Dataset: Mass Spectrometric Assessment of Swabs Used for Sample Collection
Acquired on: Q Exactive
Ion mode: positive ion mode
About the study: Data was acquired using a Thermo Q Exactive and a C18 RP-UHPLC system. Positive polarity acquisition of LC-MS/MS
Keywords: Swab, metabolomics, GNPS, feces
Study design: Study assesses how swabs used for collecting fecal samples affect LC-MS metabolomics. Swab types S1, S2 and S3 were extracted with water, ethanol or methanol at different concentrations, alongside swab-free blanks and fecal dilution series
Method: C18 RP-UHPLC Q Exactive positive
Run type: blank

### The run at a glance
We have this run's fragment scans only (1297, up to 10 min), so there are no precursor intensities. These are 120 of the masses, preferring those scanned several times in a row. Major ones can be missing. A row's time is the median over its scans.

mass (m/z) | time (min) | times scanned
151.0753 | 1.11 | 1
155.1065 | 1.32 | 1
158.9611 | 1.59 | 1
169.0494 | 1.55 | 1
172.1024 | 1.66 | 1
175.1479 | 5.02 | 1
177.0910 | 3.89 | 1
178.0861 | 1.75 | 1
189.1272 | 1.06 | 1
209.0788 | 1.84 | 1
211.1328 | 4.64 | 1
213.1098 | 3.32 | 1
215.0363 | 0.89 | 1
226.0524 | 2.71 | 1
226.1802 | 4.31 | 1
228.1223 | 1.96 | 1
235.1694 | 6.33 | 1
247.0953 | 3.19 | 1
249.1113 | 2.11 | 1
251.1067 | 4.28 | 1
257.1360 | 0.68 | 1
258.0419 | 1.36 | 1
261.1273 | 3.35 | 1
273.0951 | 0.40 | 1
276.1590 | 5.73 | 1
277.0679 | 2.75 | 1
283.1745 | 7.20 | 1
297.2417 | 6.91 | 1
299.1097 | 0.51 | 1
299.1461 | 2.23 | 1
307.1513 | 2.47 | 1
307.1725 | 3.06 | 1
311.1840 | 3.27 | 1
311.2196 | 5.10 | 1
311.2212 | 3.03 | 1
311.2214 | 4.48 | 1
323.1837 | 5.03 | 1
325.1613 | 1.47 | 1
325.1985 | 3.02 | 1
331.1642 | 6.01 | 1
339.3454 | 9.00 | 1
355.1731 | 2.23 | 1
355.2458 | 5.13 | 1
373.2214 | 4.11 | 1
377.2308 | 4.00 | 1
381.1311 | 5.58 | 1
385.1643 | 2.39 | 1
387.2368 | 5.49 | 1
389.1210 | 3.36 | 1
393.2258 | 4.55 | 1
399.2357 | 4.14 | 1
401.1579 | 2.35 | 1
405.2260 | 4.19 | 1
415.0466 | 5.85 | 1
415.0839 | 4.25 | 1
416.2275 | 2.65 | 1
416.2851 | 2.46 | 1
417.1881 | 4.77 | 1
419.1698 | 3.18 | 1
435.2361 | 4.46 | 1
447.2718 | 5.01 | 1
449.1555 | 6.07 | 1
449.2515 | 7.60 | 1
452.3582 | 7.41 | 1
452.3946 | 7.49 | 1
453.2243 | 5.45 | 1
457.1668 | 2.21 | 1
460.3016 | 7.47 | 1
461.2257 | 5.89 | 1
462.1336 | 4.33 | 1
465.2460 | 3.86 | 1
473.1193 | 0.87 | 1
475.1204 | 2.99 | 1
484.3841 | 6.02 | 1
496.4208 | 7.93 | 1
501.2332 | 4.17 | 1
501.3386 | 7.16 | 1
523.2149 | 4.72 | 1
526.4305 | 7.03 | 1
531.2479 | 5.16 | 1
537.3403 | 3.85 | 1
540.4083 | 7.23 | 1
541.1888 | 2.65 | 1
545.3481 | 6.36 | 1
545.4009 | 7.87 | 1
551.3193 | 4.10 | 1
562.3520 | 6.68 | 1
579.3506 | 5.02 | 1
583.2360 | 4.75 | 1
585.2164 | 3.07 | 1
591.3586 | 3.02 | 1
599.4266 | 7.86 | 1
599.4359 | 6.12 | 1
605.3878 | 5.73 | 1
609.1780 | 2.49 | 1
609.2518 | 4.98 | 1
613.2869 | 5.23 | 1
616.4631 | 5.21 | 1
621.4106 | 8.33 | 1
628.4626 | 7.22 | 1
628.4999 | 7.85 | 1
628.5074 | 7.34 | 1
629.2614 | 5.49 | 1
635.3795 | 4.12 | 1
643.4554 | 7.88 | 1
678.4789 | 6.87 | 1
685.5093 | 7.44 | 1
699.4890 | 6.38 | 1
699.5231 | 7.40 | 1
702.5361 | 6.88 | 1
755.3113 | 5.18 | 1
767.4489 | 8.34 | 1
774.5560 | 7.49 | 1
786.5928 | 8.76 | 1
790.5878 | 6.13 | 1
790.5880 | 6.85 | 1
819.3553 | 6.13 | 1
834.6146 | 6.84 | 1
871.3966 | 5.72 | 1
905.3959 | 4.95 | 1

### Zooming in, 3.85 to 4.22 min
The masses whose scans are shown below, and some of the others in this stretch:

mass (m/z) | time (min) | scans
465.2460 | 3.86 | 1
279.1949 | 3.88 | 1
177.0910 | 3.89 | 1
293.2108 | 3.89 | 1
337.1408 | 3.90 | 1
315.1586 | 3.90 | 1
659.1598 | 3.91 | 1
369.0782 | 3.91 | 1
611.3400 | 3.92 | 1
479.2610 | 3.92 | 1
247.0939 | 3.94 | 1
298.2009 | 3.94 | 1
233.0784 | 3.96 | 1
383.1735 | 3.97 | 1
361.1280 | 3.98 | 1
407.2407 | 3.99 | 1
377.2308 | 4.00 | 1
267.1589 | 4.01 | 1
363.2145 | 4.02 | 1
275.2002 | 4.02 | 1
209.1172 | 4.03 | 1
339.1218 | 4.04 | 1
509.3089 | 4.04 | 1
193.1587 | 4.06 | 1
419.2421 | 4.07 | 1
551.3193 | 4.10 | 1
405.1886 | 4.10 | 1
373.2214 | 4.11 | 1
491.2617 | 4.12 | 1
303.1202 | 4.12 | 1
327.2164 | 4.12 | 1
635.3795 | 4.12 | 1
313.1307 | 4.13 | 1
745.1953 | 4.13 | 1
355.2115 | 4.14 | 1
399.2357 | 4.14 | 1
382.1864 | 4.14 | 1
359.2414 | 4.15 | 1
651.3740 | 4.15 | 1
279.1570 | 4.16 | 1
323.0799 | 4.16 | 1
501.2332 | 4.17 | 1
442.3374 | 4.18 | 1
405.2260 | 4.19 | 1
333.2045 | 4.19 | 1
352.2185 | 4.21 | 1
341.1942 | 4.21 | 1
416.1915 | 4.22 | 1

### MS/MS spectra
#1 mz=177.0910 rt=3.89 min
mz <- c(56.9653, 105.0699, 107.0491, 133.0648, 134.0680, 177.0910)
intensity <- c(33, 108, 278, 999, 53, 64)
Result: Composition C11H13O2+; not identified further. (p = 1.00).
Peak assignments:
- 105.0699: C8H9+ (loss of C3H4O2)
- 107.0491: C7H7O+ (loss of C4H6O)
- 133.0648: C9H9O+ (loss of C2H4O)
- 177.0910: C11H13O2+ precursor

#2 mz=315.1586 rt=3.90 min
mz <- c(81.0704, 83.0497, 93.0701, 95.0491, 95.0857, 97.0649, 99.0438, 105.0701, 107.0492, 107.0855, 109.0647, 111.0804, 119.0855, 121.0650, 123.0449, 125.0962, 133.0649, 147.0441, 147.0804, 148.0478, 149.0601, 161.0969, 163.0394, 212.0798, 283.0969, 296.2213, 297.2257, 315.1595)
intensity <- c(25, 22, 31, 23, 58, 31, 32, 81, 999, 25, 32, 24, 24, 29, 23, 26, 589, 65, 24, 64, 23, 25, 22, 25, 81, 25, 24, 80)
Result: C19H22O4, [M+H]+: Platyphyllonol or an isomer (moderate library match). O=C(CCc1ccc(O)cc1)CC(O)CCc1ccc(O)cc1. Belongs to Phenylpropanoids and polyketides > Diarylheptanoids.
Peak assignments:
- 97.0649: C6H9O+
- 105.0701: C8H9+
- 107.0492: C7H7O+
- 121.0650: C8H9O+
- 133.0649: C9H9O+
- 147.0804: C10H11O+
- 315.1595: C19H23O4+ precursor

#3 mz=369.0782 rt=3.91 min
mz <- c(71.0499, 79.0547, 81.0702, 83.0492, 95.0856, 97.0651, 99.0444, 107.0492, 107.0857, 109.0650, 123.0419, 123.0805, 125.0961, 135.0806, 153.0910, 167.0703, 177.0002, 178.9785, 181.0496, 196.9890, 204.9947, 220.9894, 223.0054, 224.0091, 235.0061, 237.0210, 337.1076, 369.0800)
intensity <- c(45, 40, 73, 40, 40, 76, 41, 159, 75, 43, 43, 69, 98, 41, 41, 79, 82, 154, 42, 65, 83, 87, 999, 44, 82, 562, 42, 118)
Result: Tentative formulas, best first: C15H18ClN4O3S+, score 0.10. By mass alone: 125.0961 C8H13O+, 123.0805 C8H11O+, 107.0857 C8H11+, 107.0492 C7H7O+, 97.0651 C6H9O+, 81.0702 C6H9+.

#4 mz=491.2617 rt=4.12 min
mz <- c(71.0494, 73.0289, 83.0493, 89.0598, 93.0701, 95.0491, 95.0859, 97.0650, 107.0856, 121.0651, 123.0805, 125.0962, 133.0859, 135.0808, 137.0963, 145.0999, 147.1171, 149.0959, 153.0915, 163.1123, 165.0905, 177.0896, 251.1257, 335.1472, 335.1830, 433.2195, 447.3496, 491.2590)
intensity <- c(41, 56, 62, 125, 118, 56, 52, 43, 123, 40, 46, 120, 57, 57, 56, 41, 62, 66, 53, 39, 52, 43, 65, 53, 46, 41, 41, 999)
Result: Tentative formulas, best first: C25H40NaO8+, score 0.20. By mass alone: 163.1123 C11H15O+, 153.0915 C9H13O2+, 147.1171 C11H15+, 137.0963 C9H13O+, 135.0808 C9H11O+, 133.0859 C6H13O3+, 125.0962 C8H13O+, 123.0805 C8H11O+, 121.0651 C8H9O+, 107.0856 C8H11+, 97.0650 C6H9O+, 95.0859 C7H11+, 95.0491 C6H7O+, 93.0701 C7H9+, 89.0598 C4H9O2+, 83.0493 C5H7O+, 73.0289 C3H5O2+, 71.0494 C4H7O+. Commonly read as 133.0859 (polyethylene glycol unit), 89.0598 (polyethylene glycol unit), though other structures fit.

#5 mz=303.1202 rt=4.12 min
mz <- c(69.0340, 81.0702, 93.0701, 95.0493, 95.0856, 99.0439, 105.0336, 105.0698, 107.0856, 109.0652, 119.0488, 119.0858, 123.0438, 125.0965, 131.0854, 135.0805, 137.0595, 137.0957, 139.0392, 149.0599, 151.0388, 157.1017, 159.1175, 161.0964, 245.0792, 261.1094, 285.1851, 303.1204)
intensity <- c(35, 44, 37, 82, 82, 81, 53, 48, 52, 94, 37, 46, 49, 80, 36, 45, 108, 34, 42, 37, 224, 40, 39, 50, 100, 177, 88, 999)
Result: Ion C15H20NaO5+, likely [M+Na]+ of C15H20O5; structure open. (p = 1.00).
Structure candidates for C15H20O5 [M+Na]+, most likely first:
- Phaseic acid, CC(C=CC1(O)C2(C)COC1(C)CC(=O)C2)=CC(=O)O 0.26
- Artemisitene, C=C1C(=O)OC2OC3(C)CCC4C(C)CCC1C24OO3 0.04
- CC12CCC(C(=CC(CC(=O)O)C(=O)O)C1=O)C2(C)C 0.04
- something else 0.66
Peak assignments:
- 69.0340: C4H5O+
- 81.0702: C6H9+
- 93.0701: C7H9+
- 95.0493: C6H7O+
- 95.0856: C7H11+
- 99.0439: C5H7O2+
- 105.0336: C7H5O+
- 105.0698: C8H9+
- 107.0856: C8H11+
- 109.0652: C7H9O+
- 119.0488: C8H7O+
- 119.0858: C9H11+
- 123.0438: C7H7O2+
- 125.0965: C8H13O+
- 131.0854: C10H11+
- 135.0805: C9H11O+
- 137.0595: C8H9O2+
- 137.0957: C9H13O+
- 139.0392: C7H7O3+
- 149.0599: C9H9O2+
- 151.0388: C8H7O3+
- 157.1017: C12H13+
- 159.1175: C12H15+
- 161.0964: C11H13O+
- 245.0792: C12H14NaO4+ (loss of C3H6O)
- 261.1094: C13H18NaO4+ (loss of C2H2O)
- 303.1204: C15H20NaO5+ precursor

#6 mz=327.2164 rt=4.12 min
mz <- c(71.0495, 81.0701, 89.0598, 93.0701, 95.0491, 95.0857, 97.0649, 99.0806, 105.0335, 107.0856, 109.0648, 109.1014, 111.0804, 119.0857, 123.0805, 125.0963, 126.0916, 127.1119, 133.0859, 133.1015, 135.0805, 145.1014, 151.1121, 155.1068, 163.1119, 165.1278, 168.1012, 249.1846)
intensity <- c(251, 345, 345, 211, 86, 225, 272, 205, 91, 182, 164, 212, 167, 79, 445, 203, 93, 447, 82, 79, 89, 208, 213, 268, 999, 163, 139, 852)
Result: Ion C18H31O5+, likely [M+H]+ of C18H30O5; structure open. (p = 0.83).
Peak assignments:
- 71.0495: C4H7O+
- 81.0701: C6H9+
- 93.0701: C7H9+
- 95.0491: C6H7O+
- 95.0857: C7H11+
- 97.0649: C6H9O+
- 99.0806: C6H11O+
- 105.0335: C7H5O+
- 107.0856: C8H11+
- 109.0648: C7H9O+
- 109.1014: C8H13+
- 111.0804: C7H11O+
- 119.0857: C9H11+
- 123.0805: C8H11O+
- 125.0963: C8H13O+
- 127.1119: C8H15O+
- 133.1015: C10H13+
- 135.0805: C9H11O+
- 145.1014: C11H13+
- 151.1121: C10H15O+
- 155.1068: C9H15O2+
- 163.1119: C11H15O+
- 165.1278: C11H17O+
- 249.1846: C16H25O2+ (loss of C2H6O3)

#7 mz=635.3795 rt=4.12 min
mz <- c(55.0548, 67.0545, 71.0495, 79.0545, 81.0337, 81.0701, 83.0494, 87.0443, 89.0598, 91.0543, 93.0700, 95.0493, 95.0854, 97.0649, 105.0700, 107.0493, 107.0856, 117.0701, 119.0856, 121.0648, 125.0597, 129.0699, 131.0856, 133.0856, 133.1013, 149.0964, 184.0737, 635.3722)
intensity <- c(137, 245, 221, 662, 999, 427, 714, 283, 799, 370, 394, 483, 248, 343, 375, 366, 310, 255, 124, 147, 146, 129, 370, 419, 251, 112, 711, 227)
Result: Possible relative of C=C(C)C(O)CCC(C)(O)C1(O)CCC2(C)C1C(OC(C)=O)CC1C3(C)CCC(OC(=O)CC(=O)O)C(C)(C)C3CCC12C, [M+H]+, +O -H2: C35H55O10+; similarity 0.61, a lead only. Tentative formulas, best first: C35H55O10+, score 0.39. By mass alone: 149.0964 C10H13O+, 133.1013 C10H13+, 131.0856 C10H11+, 129.0699 C10H9+, 125.0597 C7H9O2+, 121.0648 C8H9O+, 119.0856 C9H11+, 117.0701 C9H9+, 107.0856 C8H11+, 107.0493 C7H7O+, 105.0700 C8H9+, 97.0649 C6H9O+, 95.0854 C7H11+, 95.0493 C6H7O+, 93.0700 C7H9+, 91.0543 C7H7+, 89.0598 C4H9O2+, 87.0443 C4H7O2+, 83.0494 C5H7O+, 81.0701 C6H9+, 81.0337 C5H5O+, 79.0545 C6H7+, 71.0495 C4H7O+, 67.0545 C5H7+, 55.0548 C4H7+. Commonly read as 91.0543 (benzyl or tropylium), 89.0598 (polyethylene glycol unit), though other structures fit.

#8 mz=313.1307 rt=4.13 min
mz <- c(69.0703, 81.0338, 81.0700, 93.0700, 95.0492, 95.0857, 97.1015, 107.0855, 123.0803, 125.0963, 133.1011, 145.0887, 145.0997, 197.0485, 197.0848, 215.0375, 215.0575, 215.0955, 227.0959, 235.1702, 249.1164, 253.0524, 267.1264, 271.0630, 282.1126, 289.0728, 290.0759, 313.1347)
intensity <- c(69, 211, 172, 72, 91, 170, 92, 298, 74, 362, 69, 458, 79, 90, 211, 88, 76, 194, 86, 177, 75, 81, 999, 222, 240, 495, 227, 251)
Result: Precursor loses CH2O2 to 267.1264. By mass alone: 133.1011 C10H13+, 125.0963 C8H13O+, 107.0855 C8H11+, 97.1015 C7H13+, 95.0857 C7H11+, 95.0492 C6H7O+, 93.0700 C7H9+, 81.0700 C6H9+, 81.0338 C5H5O+, 69.0703 C5H9+.

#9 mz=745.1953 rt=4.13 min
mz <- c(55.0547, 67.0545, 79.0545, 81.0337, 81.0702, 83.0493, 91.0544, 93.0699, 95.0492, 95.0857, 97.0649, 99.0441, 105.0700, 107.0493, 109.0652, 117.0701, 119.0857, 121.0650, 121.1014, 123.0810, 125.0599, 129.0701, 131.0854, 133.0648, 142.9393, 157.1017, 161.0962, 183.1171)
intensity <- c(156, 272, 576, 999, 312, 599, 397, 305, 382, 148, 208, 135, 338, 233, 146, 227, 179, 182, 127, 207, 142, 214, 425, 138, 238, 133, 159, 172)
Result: Tentative formulas, best first: C35H37O18+, score 0.77. Top candidate: [M+H]+ of C35H36O18. If C35H37O18+: assigned ions: 183.1171 C14H15+, 161.0962 C11H13O+, 157.1017 C12H13+, 133.0648 C9H9O+, 131.0854 C10H11+, 129.0701 C10H9+, 125.0599 C7H9O2+, 123.0810 C8H11O+, 121.1014 C9H13+, 121.0650 C8H9O+, 119.0857 C9H11+, 117.0701 C9H9+, 109.0652 C7H9O+, 107.0493 C7H7O+, 105.0700 C8H9+, 99.0441 C5H7O2+, 97.0649 C6H9O+, 95.0857 C7H11+, 95.0492 C6H7O+, 93.0699 C7H9+, 91.0544 C7H7+, 83.0493 C5H7O+, 81.0702 C6H9+, 81.0337 C5H5O+, 79.0545 C6H7+, 67.0545 C5H7+, 55.0547 C4H7+.

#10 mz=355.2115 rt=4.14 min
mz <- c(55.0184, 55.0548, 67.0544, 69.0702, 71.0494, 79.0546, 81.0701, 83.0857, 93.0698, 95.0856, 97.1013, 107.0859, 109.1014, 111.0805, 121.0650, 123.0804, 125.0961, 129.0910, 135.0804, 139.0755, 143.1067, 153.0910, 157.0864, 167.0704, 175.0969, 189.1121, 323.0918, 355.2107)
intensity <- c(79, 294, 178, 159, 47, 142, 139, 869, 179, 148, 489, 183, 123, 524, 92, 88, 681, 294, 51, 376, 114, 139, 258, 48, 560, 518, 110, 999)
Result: Best ion formula, uncertain: C19H31O6+. (p = 0.88).
Peak assignments:
- 55.0184: C3H3O+
- 55.0548: C4H7+
- 67.0544: C5H7+
- 69.0702: C5H9+
- 71.0494: C4H7O+
- 79.0546: C6H7+
- 81.0701: C6H9+
- 83.0857: C6H11+
- 93.0698: C7H9+
- 95.0856: C7H11+
- 97.1013: C7H13+
- 107.0859: C8H11+
- 109.1014: C8H13+
- 111.0805: C7H11O+
- 121.0650: C8H9O+
- 123.0804: C8H11O+
- 125.0961: C8H13O+
- 129.0910: C7H13O2+
- 135.0804: C9H11O+
- 139.0755: C8H11O2+
- 143.1067: C8H15O2+
- 153.0910: C9H13O2+
- 157.0864: C8H13O3+
- 167.0704: C9H11O3+
- 175.0969: C8H15O4+
- 189.1121: C9H17O4+
- 355.2107: C19H31O6+ precursor

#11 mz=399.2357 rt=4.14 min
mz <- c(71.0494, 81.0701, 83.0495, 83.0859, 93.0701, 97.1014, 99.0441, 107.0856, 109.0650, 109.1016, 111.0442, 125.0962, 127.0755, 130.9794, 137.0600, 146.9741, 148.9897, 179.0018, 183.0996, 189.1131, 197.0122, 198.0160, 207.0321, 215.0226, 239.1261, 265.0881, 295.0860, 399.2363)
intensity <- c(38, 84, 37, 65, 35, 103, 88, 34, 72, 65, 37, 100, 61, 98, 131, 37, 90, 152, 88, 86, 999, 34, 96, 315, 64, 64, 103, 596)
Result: Best ion formula, uncertain: C19H36NaO7+. Much of the strong signal is not assigned to this ion.

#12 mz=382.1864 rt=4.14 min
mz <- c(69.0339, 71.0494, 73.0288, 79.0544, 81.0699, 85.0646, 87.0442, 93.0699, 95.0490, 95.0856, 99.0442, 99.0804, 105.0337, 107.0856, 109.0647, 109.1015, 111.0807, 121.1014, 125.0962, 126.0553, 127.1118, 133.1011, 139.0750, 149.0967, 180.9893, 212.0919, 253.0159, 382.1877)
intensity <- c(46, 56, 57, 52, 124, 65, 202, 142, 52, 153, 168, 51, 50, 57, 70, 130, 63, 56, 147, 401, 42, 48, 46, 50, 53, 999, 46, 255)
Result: Formula C19H27NO7 ([M+H]+), rings plus double bonds: 7. No structure assigned.
Peak assignments:
- 69.0339: C4H5O+
- 71.0494: C4H7O+
- 73.0288: C3H5O2+
- 79.0544: C6H7+
- 81.0699: C6H9+
- 85.0646: C5H9O+
- 87.0442: C4H7O2+
- 93.0699: C7H9+
- 95.0490: C6H7O+
- 95.0856: C7H11+
- 99.0442: C5H7O2+
- 99.0804: C6H11O+
- 105.0337: C7H5O+
- 107.0856: C8H11+
- 109.0647: C7H9O+
- 109.1015: C8H13+
- 111.0807: C7H11O+
- 121.1014: C9H13+
- 125.0962: C8H13O+
- 126.0553: C6H8NO2+
- 127.1118: C8H15O+
- 133.1011: C10H13+
- 139.0750: C8H11O2+
- 149.0967: C10H13O+
- 212.0919: C10H14NO4+
- 382.1877: C19H28NO7+ precursor

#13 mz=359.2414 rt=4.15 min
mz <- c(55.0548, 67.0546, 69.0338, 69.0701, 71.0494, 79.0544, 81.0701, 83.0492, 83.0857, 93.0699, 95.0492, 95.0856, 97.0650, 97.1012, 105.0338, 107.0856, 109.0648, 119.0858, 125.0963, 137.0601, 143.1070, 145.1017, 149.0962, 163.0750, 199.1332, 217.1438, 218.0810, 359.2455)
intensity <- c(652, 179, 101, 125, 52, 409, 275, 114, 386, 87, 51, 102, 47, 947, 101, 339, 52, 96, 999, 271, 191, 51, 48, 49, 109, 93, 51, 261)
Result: Best formula C19H34O6 as [M+H]+; not identified further.
Peak assignments:
- 55.0548: C4H7+
- 67.0546: C5H7+
- 69.0338: C4H5O+
- 69.0701: C5H9+
- 71.0494: C4H7O+
- 79.0544: C6H7+
- 81.0701: C6H9+
- 83.0492: C5H7O+
- 83.0857: C6H11+
- 93.0699: C7H9+
- 95.0492: C6H7O+
- 95.0856: C7H11+
- 97.0650: C6H9O+
- 97.1012: C7H13+
- 105.0338: C7H5O+
- 107.0856: C8H11+
- 109.0648: C7H9O+
- 119.0858: C9H11+
- 125.0963: C8H13O+
- 137.0601: C8H9O2+
- 143.1070: C8H15O2+
- 145.1017: C11H13+
- 149.0962: C10H13O+
- 163.0750: C10H11O2+
- 199.1332: C11H19O3+
- 217.1438: C11H21O4+
- 359.2455: C19H35O6+ precursor

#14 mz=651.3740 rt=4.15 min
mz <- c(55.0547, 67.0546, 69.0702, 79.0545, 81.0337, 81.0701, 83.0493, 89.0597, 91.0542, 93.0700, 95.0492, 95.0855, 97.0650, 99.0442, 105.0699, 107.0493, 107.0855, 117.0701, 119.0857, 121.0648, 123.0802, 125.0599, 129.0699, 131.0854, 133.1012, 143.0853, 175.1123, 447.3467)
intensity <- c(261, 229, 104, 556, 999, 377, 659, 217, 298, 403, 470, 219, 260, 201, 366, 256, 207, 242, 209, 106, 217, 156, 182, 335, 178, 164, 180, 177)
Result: Tentative formulas, best first: C35H55O11+, score 0.67. If C35H55O11+: fragment formulas: 447.3467 C28H47O4+, 175.1123 C12H15O+, 143.0853 C11H11+, 133.1012 C10H13+, 131.0854 C10H11+, 129.0699 C10H9+, 125.0599 C7H9O2+, 123.0802 C8H11O+, 121.0648 C8H9O+, 119.0857 C9H11+, 117.0701 C9H9+, 107.0855 C8H11+, 107.0493 C7H7O+, 105.0699 C8H9+, 99.0442 C5H7O2+, 97.0650 C6H9O+, 95.0855 C7H11+, 95.0492 C6H7O+, 93.0700 C7H9+, 91.0542 C7H7+, 89.0597 C4H9O2+, 83.0493 C5H7O+, 81.0701 C6H9+, 81.0337 C5H5O+, 79.0545 C6H7+, 69.0702 C5H9+, 67.0546 C5H7+, 55.0547 C4H7+.

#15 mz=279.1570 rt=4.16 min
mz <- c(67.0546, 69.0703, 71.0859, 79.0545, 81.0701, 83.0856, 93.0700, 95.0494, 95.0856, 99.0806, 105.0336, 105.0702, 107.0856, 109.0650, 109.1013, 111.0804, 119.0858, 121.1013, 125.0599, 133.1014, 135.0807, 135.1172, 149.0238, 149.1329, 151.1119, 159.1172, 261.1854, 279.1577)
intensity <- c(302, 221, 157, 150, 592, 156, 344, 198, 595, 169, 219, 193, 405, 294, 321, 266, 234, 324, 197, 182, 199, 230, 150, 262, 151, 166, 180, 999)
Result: Best ion formula, uncertain: C14H24NaO4+. (p = 0.59).
Peak assignments:
- 67.0546: C5H7+
- 69.0703: C5H9+
- 71.0859: C5H11+
- 79.0545: C6H7+
- 81.0701: C6H9+
- 83.0856: C6H11+
- 93.0700: C7H9+
- 95.0494: C6H7O+
- 95.0856: C7H11+
- 99.0806: C6H11O+
- 105.0336: C7H5O+
- 105.0702: C8H9+
- 107.0856: C8H11+
- 109.0650: C7H9O+
- 109.1013: C8H13+
- 111.0804: C7H11O+
- 119.0858: C9H11+
- 121.1013: C9H13+
- 125.0599: C7H9O2+
- 133.1014: C10H13+
- 135.0807: C9H11O+
- 135.1172: C10H15+
- 149.1329: C11H17+
- 151.1119: C10H15O+
- 159.1172: C12H15+
- 279.1577: C14H24NaO4+ precursor

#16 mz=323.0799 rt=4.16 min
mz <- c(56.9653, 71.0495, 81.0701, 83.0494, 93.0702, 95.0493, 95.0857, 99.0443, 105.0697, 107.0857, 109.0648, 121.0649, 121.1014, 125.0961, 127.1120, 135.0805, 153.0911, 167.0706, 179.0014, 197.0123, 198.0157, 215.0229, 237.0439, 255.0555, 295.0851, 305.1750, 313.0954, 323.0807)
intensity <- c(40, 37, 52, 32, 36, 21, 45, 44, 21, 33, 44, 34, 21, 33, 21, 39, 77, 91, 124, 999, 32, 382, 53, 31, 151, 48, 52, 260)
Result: Likely metal adduct ion. A better scan would help confirm this. (p = 0.69)

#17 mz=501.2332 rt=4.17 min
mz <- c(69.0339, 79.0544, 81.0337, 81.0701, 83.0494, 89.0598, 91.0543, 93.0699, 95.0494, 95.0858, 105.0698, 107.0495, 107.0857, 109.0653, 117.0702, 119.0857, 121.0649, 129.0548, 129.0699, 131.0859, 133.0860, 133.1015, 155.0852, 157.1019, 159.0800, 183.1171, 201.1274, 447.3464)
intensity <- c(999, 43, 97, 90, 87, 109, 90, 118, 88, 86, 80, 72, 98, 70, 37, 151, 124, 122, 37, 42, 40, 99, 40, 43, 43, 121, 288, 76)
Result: Tentative formulas, best first: C24H37O11+, score 0.82. If C24H37O11+: fragment formulas: 201.1274 C14H17O+, 183.1171 C14H15+, 159.0800 C11H11O+, 157.1019 C12H13+, 133.1015 C10H13+, 133.0860 C6H13O3+, 131.0859 C10H11+, 129.0548 C6H9O3+, 121.0649 C8H9O+, 119.0857 C9H11+, 109.0653 C7H9O+, 107.0857 C8H11+, 107.0495 C7H7O+, 105.0698 C8H9+, 95.0858 C7H11+, 95.0494 C6H7O+, 93.0699 C7H9+, 91.0543 C7H7+, 89.0598 C4H9O2+, 83.0494 C5H7O+, 81.0701 C6H9+, 81.0337 C5H5O+, 79.0544 C6H7+, 69.0339 C4H5O+.

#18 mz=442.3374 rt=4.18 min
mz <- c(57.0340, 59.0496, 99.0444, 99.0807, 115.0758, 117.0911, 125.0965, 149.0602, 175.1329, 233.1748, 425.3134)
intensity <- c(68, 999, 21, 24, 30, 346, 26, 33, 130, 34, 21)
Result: [M+NH4]+ of C21H44O8, probably PPG (7), CC(O)COC(C)COC(C)COC(C)COC(C)COC(C)COC(C)CO. (p = 0.85). Likely class: Organooxygen compounds.
Structure candidates for C21H44O8 [M+NH4]+, most likely first:
- PPG (7), CC(O)COC(C)COC(C)COC(C)COC(C)COC(C)COC(C)CO 0.85
- CC(O)COCC(C)OCC(C)OCC(C)OCC(C)OCC(C)OCC(C)O 0.03
- something else 0.12
Peak assignments:
- 57.0340: C3H5O+
- 59.0496: C3H7O+
- 117.0911: C6H13O2+
- 175.1329: C9H19O3+

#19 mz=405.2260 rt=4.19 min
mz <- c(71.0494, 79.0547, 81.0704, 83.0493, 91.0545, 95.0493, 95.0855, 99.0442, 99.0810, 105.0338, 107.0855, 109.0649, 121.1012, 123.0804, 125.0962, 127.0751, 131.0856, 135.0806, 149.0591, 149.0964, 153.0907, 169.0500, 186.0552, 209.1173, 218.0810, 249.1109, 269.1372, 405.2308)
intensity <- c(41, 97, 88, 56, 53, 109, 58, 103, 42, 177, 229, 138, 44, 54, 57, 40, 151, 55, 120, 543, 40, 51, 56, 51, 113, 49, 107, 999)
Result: By mass alone: 149.0964 C10H13O+, 135.0806 C9H11O+, 131.0856 C10H11+, 125.0962 C8H13O+, 121.1012 C9H13+, 109.0649 C7H9O+, 107.0855 C8H11+, 99.0810 C6H11O+, 99.0442 C5H7O2+, 95.0855 C7H11+, 95.0493 C6H7O+, 91.0545 C7H7+, 83.0493 C5H7O+, 81.0704 C6H9+, 79.0547 C6H7+, 71.0494 C4H7O+.

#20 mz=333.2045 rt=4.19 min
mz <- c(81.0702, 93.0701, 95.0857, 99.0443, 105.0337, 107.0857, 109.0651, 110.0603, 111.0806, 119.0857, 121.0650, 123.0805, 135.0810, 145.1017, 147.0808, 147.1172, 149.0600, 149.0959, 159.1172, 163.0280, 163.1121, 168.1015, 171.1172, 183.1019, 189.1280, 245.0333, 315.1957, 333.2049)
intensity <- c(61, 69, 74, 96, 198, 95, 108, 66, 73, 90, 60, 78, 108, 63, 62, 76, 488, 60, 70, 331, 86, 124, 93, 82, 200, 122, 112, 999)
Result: Composition C20H29O4+; not identified further. A better scan would help confirm this. (p = 0.93).
Peak assignments:
- 81.0702: C6H9+
- 93.0701: C7H9+
- 95.0857: C7H11+
- 99.0443: C5H7O2+
- 105.0337: C7H5O+
- 107.0857: C8H11+
- 109.0651: C7H9O+
- 111.0806: C7H11O+
- 119.0857: C9H11+
- 121.0650: C8H9O+
- 123.0805: C8H11O+
- 135.0810: C9H11O+
- 145.1017: C11H13+
- 147.0808: C10H11O+
- 147.1172: C11H15+
- 149.0600: C9H9O2+
- 149.0959: C10H13O+
- 159.1172: C12H15+
- 163.1121: C11H15O+
- 171.1172: C13H15+
- 183.1019: C10H15O3+
- 189.1280: C13H17O+
- 315.1957: C20H27O3+ (loss of H2O)
- 333.2049: C20H29O4+ precursor

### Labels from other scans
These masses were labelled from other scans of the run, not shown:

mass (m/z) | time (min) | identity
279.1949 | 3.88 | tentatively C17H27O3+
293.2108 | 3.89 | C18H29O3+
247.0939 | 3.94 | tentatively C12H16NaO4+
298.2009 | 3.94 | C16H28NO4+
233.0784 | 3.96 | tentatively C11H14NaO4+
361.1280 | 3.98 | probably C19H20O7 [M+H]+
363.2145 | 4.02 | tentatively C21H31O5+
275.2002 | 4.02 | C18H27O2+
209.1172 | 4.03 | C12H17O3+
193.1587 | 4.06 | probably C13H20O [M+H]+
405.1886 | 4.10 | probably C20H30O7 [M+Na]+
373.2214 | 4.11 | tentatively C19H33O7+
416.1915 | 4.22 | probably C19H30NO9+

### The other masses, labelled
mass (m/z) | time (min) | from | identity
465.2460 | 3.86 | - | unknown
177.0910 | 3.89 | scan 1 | C11H13O2+
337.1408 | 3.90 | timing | probably [M+Na]+ of the molecule that gives 315.1586 (tentatively Platyphyllonol or an isomer)
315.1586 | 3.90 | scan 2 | tentatively Platyphyllonol or an isomer, C19H22O4 [M+H]+
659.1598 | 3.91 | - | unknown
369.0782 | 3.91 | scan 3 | unknown
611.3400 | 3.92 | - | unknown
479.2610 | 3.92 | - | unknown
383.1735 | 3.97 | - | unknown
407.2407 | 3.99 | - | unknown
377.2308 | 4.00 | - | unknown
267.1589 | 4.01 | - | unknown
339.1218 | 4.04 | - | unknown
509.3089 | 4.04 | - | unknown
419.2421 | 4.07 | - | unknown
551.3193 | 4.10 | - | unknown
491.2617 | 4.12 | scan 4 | unknown
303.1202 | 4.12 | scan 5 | probably C15H20O5 [M+Na]+
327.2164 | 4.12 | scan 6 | probably C18H30O5 [M+H]+
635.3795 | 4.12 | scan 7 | unknown
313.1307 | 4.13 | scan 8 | unknown
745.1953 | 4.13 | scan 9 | unknown
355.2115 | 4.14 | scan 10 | tentatively C19H31O6+
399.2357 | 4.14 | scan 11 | tentatively C19H36NaO7+ (the spectrum may be mixed)
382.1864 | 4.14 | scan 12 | probably C19H27NO7 [M+H]+
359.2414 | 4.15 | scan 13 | probably C19H34O6 [M+H]+
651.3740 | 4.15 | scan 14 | unknown
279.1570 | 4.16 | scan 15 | tentatively C14H24NaO4+
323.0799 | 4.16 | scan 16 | probably a metal adduct ion
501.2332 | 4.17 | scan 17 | unknown
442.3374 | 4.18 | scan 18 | likely PPG (7), C21H44O8 [M+NH4]+, usually a lab contaminant
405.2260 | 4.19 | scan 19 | unknown
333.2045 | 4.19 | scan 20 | probably C20H29O4+
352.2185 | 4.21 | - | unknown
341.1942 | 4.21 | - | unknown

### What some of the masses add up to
- At 3.90 min, 2 masses probably come from one molecule, tentatively Platyphyllonol or an isomer (C19H22O4): 315.1586 [M+H]+ and 337.1408 [M+Na]+.